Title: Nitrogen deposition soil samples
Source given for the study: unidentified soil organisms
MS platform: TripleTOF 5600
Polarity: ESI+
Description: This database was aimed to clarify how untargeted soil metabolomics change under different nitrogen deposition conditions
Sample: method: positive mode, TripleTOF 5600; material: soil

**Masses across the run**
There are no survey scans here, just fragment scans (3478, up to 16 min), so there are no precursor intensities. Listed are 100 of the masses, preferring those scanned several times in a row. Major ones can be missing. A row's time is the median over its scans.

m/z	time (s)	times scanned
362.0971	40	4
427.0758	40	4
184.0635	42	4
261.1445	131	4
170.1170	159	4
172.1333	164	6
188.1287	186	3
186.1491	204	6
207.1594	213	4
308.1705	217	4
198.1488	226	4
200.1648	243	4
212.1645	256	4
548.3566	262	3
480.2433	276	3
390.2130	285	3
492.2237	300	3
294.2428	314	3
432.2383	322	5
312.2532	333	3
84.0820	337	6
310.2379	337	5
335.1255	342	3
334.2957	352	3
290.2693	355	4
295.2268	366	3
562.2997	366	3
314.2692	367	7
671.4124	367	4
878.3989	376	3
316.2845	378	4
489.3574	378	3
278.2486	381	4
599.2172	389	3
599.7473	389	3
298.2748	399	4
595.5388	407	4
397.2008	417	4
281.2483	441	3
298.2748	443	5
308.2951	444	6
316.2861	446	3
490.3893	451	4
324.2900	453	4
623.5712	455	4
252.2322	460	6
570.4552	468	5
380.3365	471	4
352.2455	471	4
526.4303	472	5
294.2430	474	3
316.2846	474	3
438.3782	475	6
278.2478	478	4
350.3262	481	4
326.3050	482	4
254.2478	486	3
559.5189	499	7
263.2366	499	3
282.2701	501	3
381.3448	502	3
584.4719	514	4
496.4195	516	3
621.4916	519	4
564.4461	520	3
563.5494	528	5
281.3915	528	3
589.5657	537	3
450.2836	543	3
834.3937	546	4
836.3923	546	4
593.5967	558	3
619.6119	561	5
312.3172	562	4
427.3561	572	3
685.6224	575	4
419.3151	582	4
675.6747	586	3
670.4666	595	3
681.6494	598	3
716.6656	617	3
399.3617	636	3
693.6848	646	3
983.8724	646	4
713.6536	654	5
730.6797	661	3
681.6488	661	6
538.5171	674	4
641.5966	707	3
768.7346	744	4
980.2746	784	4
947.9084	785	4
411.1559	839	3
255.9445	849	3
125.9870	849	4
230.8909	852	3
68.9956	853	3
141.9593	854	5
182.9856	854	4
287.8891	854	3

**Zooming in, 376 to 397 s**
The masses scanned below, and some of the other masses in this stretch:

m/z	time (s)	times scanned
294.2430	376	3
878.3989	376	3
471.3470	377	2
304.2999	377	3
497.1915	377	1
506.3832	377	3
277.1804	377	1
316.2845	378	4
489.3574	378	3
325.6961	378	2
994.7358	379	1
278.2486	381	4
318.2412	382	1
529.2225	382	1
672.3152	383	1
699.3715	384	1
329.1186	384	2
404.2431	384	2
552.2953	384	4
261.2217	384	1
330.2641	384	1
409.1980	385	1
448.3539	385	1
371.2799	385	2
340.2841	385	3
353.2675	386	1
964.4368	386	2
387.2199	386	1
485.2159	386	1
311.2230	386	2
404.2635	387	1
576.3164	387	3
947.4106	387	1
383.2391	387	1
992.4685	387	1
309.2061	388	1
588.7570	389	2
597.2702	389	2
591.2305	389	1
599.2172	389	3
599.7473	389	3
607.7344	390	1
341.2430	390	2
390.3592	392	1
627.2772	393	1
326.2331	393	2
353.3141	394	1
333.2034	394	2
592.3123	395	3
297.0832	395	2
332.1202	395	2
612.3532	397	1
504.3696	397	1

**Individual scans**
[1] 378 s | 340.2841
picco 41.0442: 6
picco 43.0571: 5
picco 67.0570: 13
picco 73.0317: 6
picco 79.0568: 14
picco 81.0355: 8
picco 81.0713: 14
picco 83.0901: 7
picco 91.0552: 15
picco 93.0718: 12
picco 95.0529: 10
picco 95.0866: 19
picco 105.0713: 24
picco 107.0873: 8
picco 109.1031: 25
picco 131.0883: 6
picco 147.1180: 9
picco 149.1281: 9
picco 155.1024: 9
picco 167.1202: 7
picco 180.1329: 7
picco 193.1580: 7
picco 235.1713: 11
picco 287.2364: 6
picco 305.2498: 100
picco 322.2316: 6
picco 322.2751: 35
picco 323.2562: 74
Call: Ion formula C20H38NO3+; adduct and structure open.
Assigned peaks: 81.0713: C6H9+; 91.0552: C7H7+; 95.0866: C7H11+; 105.0713: C8H9+; 107.0873: C8H11+; 147.1180: C11H15+; 193.1580: C13H21O+; 287.2364: C20H31O+ (loss of 2 H2O + NH3); 305.2498: C20H33O2+ (loss of H2O + NH3); 322.2751: C20H36NO2+ (loss of H2O); 323.2562: C20H35O3+ (loss of NH3)

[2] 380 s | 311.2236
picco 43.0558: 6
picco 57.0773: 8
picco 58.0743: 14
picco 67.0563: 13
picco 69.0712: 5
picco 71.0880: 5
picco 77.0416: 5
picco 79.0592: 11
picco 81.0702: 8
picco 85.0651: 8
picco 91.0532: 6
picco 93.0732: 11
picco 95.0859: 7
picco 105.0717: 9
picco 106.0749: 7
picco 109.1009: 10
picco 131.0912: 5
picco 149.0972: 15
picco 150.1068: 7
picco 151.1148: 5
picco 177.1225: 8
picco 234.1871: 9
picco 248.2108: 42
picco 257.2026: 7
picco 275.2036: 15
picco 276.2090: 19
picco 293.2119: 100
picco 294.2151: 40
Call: Ion C18H31O4+, likely [M+H]+ of C18H30O4; structure open.
Assigned peaks: 43.0558: C3H7+; 69.0712: C5H9+; 81.0702: C6H9+; 85.0651: C5H9O+; 91.0532: C7H7+; 95.0859: C7H11+; 109.1009: C8H13+; 149.0972: C10H13O+; 275.2036: C18H27O2+ (loss of 2 H2O); 293.2119: C18H29O3+ (loss of H2O)

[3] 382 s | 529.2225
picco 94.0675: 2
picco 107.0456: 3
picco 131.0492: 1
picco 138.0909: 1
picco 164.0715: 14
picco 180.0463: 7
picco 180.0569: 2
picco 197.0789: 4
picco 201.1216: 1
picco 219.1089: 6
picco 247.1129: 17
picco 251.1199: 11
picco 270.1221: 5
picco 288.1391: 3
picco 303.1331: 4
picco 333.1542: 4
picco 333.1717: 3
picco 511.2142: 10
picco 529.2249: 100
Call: Losses from the precursor: H2O to 511.2142. Tentative formulas, best first: C20H37N2O14+, score 0.42; C24H37N2O9S+, score 0.10. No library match.

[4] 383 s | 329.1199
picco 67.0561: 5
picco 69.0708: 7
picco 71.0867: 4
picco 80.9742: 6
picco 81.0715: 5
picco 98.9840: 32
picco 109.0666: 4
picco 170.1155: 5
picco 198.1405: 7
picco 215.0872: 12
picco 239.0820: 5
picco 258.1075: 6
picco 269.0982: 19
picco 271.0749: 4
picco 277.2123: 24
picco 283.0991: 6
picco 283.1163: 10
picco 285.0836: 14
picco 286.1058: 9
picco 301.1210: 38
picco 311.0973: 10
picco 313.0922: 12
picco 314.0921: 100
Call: Ion C22H17O3+, likely [M+H]+ of C22H16O3; structure open. This scan alone may not settle the call.
Assigned peaks: 81.0715: C6H9+; 215.0872: C17H11+; 269.0982: C20H13O+ (loss of C2H4O2); 301.1210: C21H17O2+ (loss of CO)

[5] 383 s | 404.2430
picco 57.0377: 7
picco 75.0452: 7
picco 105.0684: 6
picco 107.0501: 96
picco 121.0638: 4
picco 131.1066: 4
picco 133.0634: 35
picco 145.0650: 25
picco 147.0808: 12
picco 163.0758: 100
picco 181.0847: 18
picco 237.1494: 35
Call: Ion formula C23H34NO5+; adduct and structure open.
Assigned peaks: 75.0452: C3H7O2+; 105.0684: C8H9+; 107.0501: C7H7O+; 121.0638: C8H9O+; 131.1066: C7H15O2+; 133.0634: C9H9O+; 145.0650: C10H9O+; 147.0808: C10H11O+; 163.0758: C10H11O2+; 181.0847: C10H13O3+; 237.1494: C14H21O3+

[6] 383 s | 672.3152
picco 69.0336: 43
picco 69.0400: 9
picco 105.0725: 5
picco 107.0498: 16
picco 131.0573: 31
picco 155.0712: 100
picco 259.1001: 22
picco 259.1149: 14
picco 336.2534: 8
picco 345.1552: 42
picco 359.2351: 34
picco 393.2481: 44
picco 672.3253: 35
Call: Ion formula probably C39H46NO9+. This ion alone may not settle the call.
Assigned peaks: 69.0336: C4H5O+; 107.0498: C7H7O+; 155.0712: C8H11O3+; 336.2534: C20H34NO3+; 345.1552: C16H25O8+; 359.2351: C26H31O+; 672.3253: precursor

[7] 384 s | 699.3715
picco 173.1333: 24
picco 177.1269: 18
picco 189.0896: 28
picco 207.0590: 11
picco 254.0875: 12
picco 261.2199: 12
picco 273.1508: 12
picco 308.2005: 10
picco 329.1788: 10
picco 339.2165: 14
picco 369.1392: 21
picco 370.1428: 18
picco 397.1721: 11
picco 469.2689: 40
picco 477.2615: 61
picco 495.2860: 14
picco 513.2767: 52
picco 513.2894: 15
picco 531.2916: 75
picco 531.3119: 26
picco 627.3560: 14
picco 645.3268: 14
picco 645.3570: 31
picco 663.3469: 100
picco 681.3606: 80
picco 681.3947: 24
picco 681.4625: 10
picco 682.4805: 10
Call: Losses from the precursor: H2O to 681.3606, 2 H2O to 663.3469. Tentative formulas, best first: C34H55N2O13+, score 0.23. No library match.

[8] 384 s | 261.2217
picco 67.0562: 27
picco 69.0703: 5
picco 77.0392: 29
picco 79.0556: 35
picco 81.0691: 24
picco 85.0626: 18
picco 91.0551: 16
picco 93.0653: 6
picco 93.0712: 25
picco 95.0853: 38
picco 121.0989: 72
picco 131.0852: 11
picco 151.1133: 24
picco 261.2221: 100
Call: Ion formula probably C18H29O+.
Assigned peaks: 69.0703: C5H9+; 77.0392: C6H5+; 79.0556: C6H7+; 81.0691: C6H9+; 91.0551: C7H7+; 93.0712: C7H9+; 95.0853: C7H11+; 131.0852: C10H11+; 151.1133: C10H15O+; 261.2221: precursor

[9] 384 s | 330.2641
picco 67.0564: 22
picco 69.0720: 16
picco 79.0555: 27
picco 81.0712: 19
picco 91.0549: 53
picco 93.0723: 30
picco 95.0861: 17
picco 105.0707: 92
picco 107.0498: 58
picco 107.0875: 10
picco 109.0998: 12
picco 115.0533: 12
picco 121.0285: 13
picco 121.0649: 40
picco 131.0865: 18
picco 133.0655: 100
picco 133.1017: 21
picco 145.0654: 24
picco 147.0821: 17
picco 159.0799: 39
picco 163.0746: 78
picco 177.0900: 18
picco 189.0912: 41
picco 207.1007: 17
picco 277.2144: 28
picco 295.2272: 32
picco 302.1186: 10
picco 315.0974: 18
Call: Ion formula probably C18H36NO4+.
Assigned peaks: 79.0555: C6H7+; 81.0712: C6H9+; 91.0549: C7H7+; 95.0861: C7H11+; 105.0707: C8H9+; 107.0498: C7H7O+; 109.0998: C8H13+; 115.0533: C9H7+; 121.0285: C7H5O2+; 121.0649: C8H9O+; 131.0865: C10H11+; 133.0655: C9H9O+; 133.1017: C10H13+; 145.0654: C10H9O+; 147.0821: C10H11O+; 159.0799: C11H11O+; 163.0746: C10H11O2+; 177.0900: C11H13O2+; 277.2144: C18H29O2+ (loss of 2 H2O + NH3); 295.2272: C18H31O3+ (loss of H2O + NH3)

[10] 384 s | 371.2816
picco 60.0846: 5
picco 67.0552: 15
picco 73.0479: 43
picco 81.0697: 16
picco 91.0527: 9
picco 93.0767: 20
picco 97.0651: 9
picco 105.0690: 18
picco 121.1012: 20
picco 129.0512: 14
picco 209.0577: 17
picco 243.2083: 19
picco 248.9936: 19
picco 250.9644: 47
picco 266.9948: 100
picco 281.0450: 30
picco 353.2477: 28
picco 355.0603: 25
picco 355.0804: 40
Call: Ion formula probably C21H39O5+. This scan alone may not settle the call. Much of the strong signal is not assigned to this ion.

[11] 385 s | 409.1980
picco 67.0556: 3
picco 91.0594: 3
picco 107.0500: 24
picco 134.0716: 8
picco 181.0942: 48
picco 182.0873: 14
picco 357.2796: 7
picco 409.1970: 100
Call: Ion formula C23H30NaO5+; adduct and structure open. This ion alone may not settle the call.

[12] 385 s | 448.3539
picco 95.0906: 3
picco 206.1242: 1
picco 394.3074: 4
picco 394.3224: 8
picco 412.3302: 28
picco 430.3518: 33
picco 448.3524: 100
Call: Losses from the precursor: 2 H2O to 412.3302, 3 H2O to 394.3224. Formula: undetermined. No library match.

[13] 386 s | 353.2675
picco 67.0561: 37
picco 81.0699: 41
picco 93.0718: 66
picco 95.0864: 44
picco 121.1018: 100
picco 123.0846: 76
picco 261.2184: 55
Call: Ion C21H37O4+, likely [M+H]+ of C21H36O4; structure open.

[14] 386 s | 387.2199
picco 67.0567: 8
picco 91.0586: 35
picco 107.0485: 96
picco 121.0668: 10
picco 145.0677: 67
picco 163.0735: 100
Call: Ion formula probably C23H31O5+. This ion alone may not settle the call.

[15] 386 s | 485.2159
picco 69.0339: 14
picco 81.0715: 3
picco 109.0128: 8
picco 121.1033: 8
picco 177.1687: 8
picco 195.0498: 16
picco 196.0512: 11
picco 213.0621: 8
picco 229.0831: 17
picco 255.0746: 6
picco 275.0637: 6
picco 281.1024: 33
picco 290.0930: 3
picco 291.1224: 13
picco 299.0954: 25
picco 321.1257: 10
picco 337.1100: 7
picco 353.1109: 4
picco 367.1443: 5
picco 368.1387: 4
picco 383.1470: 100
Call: Ion formula probably C27H33O8+. This scan alone may not settle the call.
Assigned peaks: 69.0339: C4H5O+; 109.0128: C2H5O5+; 195.0498: C6H11O7+; 213.0621: C6H13O8+; 281.1024: C14H17O6+; 291.1224: C16H19O5+; 321.1257: C24H17O+; 337.1100: C20H17O5+; 383.1470: C22H23O6+

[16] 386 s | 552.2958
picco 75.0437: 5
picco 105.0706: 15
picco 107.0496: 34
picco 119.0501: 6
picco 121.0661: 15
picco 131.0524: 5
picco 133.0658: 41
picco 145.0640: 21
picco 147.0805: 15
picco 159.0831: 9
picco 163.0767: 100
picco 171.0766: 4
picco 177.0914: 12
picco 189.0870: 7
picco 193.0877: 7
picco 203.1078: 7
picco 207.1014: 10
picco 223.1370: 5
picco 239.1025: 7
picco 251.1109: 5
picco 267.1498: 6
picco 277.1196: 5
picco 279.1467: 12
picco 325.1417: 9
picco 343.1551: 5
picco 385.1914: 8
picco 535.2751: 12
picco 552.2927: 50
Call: Ion formula probably C32H42NO7+. This scan alone may not settle the call.
Assigned peaks: 75.0437: C3H7O2+; 105.0706: C8H9+; 107.0496: C7H7O+; 119.0501: C8H7O+; 121.0661: C8H9O+; 133.0658: C9H9O+; 145.0640: C10H9O+; 147.0805: C10H11O+; 163.0767: C10H11O2+; 177.0914: C11H13O2+; 193.0877: C11H13O3+; 203.1078: C13H15O2+; 207.1014: C12H15O3+; 251.1109: C10H19O7+; 277.1196: C19H17O2+; 325.1417: C20H21O4+; 343.1551: C20H23O5+; 535.2751: C32H39O7+ (loss of NH3); 552.2927: precursor

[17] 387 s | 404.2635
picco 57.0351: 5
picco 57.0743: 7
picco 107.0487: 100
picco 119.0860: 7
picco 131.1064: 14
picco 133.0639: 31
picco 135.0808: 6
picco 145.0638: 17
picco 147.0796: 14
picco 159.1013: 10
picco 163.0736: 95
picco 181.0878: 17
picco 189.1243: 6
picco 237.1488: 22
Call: Ion C20H38NO7+, likely [M+NH4]+ of C20H34O7; structure open.
Assigned peaks: 57.0351: C3H5O+; 107.0487: C7H7O+; 119.0860: C9H11+; 131.1064: C7H15O2+; 133.0639: C9H9O+; 135.0808: C9H11O+; 145.0638: C10H9O+; 147.0796: C10H11O+; 159.1013: C8H15O3+; 181.0878: C10H13O3+

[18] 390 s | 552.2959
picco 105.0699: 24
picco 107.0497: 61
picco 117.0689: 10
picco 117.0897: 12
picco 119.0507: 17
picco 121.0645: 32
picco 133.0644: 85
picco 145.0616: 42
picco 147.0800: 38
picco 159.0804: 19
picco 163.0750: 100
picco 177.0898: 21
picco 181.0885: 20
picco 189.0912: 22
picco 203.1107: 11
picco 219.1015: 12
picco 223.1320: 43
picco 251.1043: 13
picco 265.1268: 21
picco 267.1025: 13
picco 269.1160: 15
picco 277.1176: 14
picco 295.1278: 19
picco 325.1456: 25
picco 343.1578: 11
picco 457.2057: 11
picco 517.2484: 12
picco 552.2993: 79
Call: Ion formula probably C32H42NO7+. This scan alone may not settle the call.
Assigned peaks: 105.0699: C8H9+; 107.0497: C7H7O+; 117.0689: C9H9+; 117.0897: C6H13O2+; 119.0507: C8H7O+; 121.0645: C8H9O+; 133.0644: C9H9O+; 147.0800: C10H11O+; 159.0804: C11H11O+; 163.0750: C10H11O2+; 177.0898: C11H13O2+; 189.0912: C12H13O2+; 219.1015: C13H15O3+; 223.1320: C13H19O3+; 251.1043: C17H15O2+; 265.1268: C11H21O7+; 267.1025: C17H15O3+; 269.1160: C17H17O3+; 325.1456: C20H21O4+; 457.2057: C29H29O5+; 552.2993: precursor

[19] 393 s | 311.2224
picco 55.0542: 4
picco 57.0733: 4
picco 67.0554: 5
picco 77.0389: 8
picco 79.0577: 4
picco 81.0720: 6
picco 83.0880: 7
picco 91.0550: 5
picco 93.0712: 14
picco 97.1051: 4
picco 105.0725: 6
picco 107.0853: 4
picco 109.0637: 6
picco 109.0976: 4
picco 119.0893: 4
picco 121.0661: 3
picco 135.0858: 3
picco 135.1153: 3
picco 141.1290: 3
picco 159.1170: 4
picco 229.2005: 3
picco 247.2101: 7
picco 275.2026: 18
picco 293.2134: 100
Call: Ion formula C18H31O4+; adduct and structure open.
Assigned peaks: 67.0554: C5H7+; 77.0389: C6H5+; 91.0550: C7H7+; 93.0712: C7H9+; 107.0853: C8H11+; 109.0637: C7H9O+; 159.1170: C12H15+; 275.2026: C18H27O2+ (loss of 2 H2O); 293.2134: C18H29O3+ (loss of H2O)

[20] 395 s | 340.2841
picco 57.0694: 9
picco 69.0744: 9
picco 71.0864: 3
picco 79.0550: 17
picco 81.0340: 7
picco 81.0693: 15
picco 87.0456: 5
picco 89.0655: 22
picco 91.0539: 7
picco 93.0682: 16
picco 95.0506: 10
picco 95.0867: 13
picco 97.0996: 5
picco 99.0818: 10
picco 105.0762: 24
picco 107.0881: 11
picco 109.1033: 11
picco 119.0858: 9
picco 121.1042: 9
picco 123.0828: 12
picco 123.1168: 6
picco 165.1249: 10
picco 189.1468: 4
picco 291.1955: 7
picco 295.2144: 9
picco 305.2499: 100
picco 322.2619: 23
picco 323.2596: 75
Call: Ion C20H38NO3+, likely [M+NH4]+ of C20H34O3; structure open.
Assigned peaks: 57.0694: C4H9+; 79.0550: C6H7+; 81.0340: C5H5O+; 81.0693: C6H9+; 87.0456: C4H7O2+; 91.0539: C7H7+; 95.0506: C6H7O+; 95.0867: C7H11+; 97.0996: C7H13+; 99.0818: C6H11O+; 119.0858: C9H11+; 123.1168: C9H15+; 305.2499: C20H33O2+ (loss of H2O + NH3); 323.2596: C20H35O3+ (loss of NH3)
Candidates for C20H34O3 [M+NH4]+, with the chance of each: 9-(5-heptylfuran-2-yl)nonanoic acid, CCCCCCCc1ccc(CCCCCCCCC(=O)O)o1: 10%; 9-(5-hexyl-3-methylfuran-2-yl)nonanoic acid, CCCCCCc1cc(C)c(CCCCCCCCC(=O)O)o1: 6%; something else: 84%

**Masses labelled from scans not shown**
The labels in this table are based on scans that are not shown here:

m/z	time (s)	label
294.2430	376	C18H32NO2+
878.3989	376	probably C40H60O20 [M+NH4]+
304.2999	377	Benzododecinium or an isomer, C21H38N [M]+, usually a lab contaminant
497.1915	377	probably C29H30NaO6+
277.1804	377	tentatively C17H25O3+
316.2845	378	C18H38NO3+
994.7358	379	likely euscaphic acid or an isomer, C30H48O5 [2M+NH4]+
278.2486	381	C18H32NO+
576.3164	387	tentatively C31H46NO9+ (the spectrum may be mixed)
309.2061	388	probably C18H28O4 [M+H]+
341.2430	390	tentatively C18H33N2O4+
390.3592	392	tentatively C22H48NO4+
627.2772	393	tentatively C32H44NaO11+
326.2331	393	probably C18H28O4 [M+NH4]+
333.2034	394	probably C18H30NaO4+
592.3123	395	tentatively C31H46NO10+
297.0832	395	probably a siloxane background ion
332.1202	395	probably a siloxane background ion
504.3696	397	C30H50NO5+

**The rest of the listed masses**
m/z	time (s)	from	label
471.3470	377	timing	probably [M+H-H2O]+ of the molecule that gives 994.7358 (likely euscaphic acid or an isomer)
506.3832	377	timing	probably [M+NH4]+ of the molecule that gives 994.7358 (likely euscaphic acid or an isomer)
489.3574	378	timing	probably [M+H]+ of the molecule that gives 994.7358 (likely euscaphic acid or an isomer)
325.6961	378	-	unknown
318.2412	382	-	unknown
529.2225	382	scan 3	unknown
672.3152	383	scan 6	tentatively C39H46NO9+
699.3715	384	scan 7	unknown
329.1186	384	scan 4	probably C22H16O3 [M+H]+
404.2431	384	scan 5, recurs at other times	C23H34NO5+ (perhaps background, or a peak's tail)
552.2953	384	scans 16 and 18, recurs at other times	tentatively C32H42NO7+ (perhaps background, or a peak's tail)
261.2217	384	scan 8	tentatively C18H29O+
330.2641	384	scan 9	tentatively C18H36NO4+
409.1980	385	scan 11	probably C23H30NaO5+
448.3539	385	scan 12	unknown
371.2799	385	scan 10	tentatively C21H39O5+ (the spectrum may be mixed)
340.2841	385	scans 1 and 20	probably C20H34O3 [M+NH4]+
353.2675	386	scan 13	probably C21H36O4 [M+H]+
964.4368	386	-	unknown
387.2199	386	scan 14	tentatively C23H31O5+
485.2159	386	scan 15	tentatively C27H33O8+
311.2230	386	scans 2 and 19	probably C18H30O4 [M+H]+
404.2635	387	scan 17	probably C20H34O7 [M+NH4]+
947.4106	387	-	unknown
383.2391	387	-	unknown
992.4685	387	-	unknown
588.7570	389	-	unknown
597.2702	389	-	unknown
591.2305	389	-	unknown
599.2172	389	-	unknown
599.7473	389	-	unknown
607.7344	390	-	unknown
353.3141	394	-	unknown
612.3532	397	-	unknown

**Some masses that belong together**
- At 379 s, 4 masses probably come from one molecule, likely euscaphic acid or an isomer (C30H48O5): 994.7358 [2M+NH4]+, 489.3574 [M+H]+, 506.3832 [M+NH4]+ and 471.3470 [M+H-H2O]+.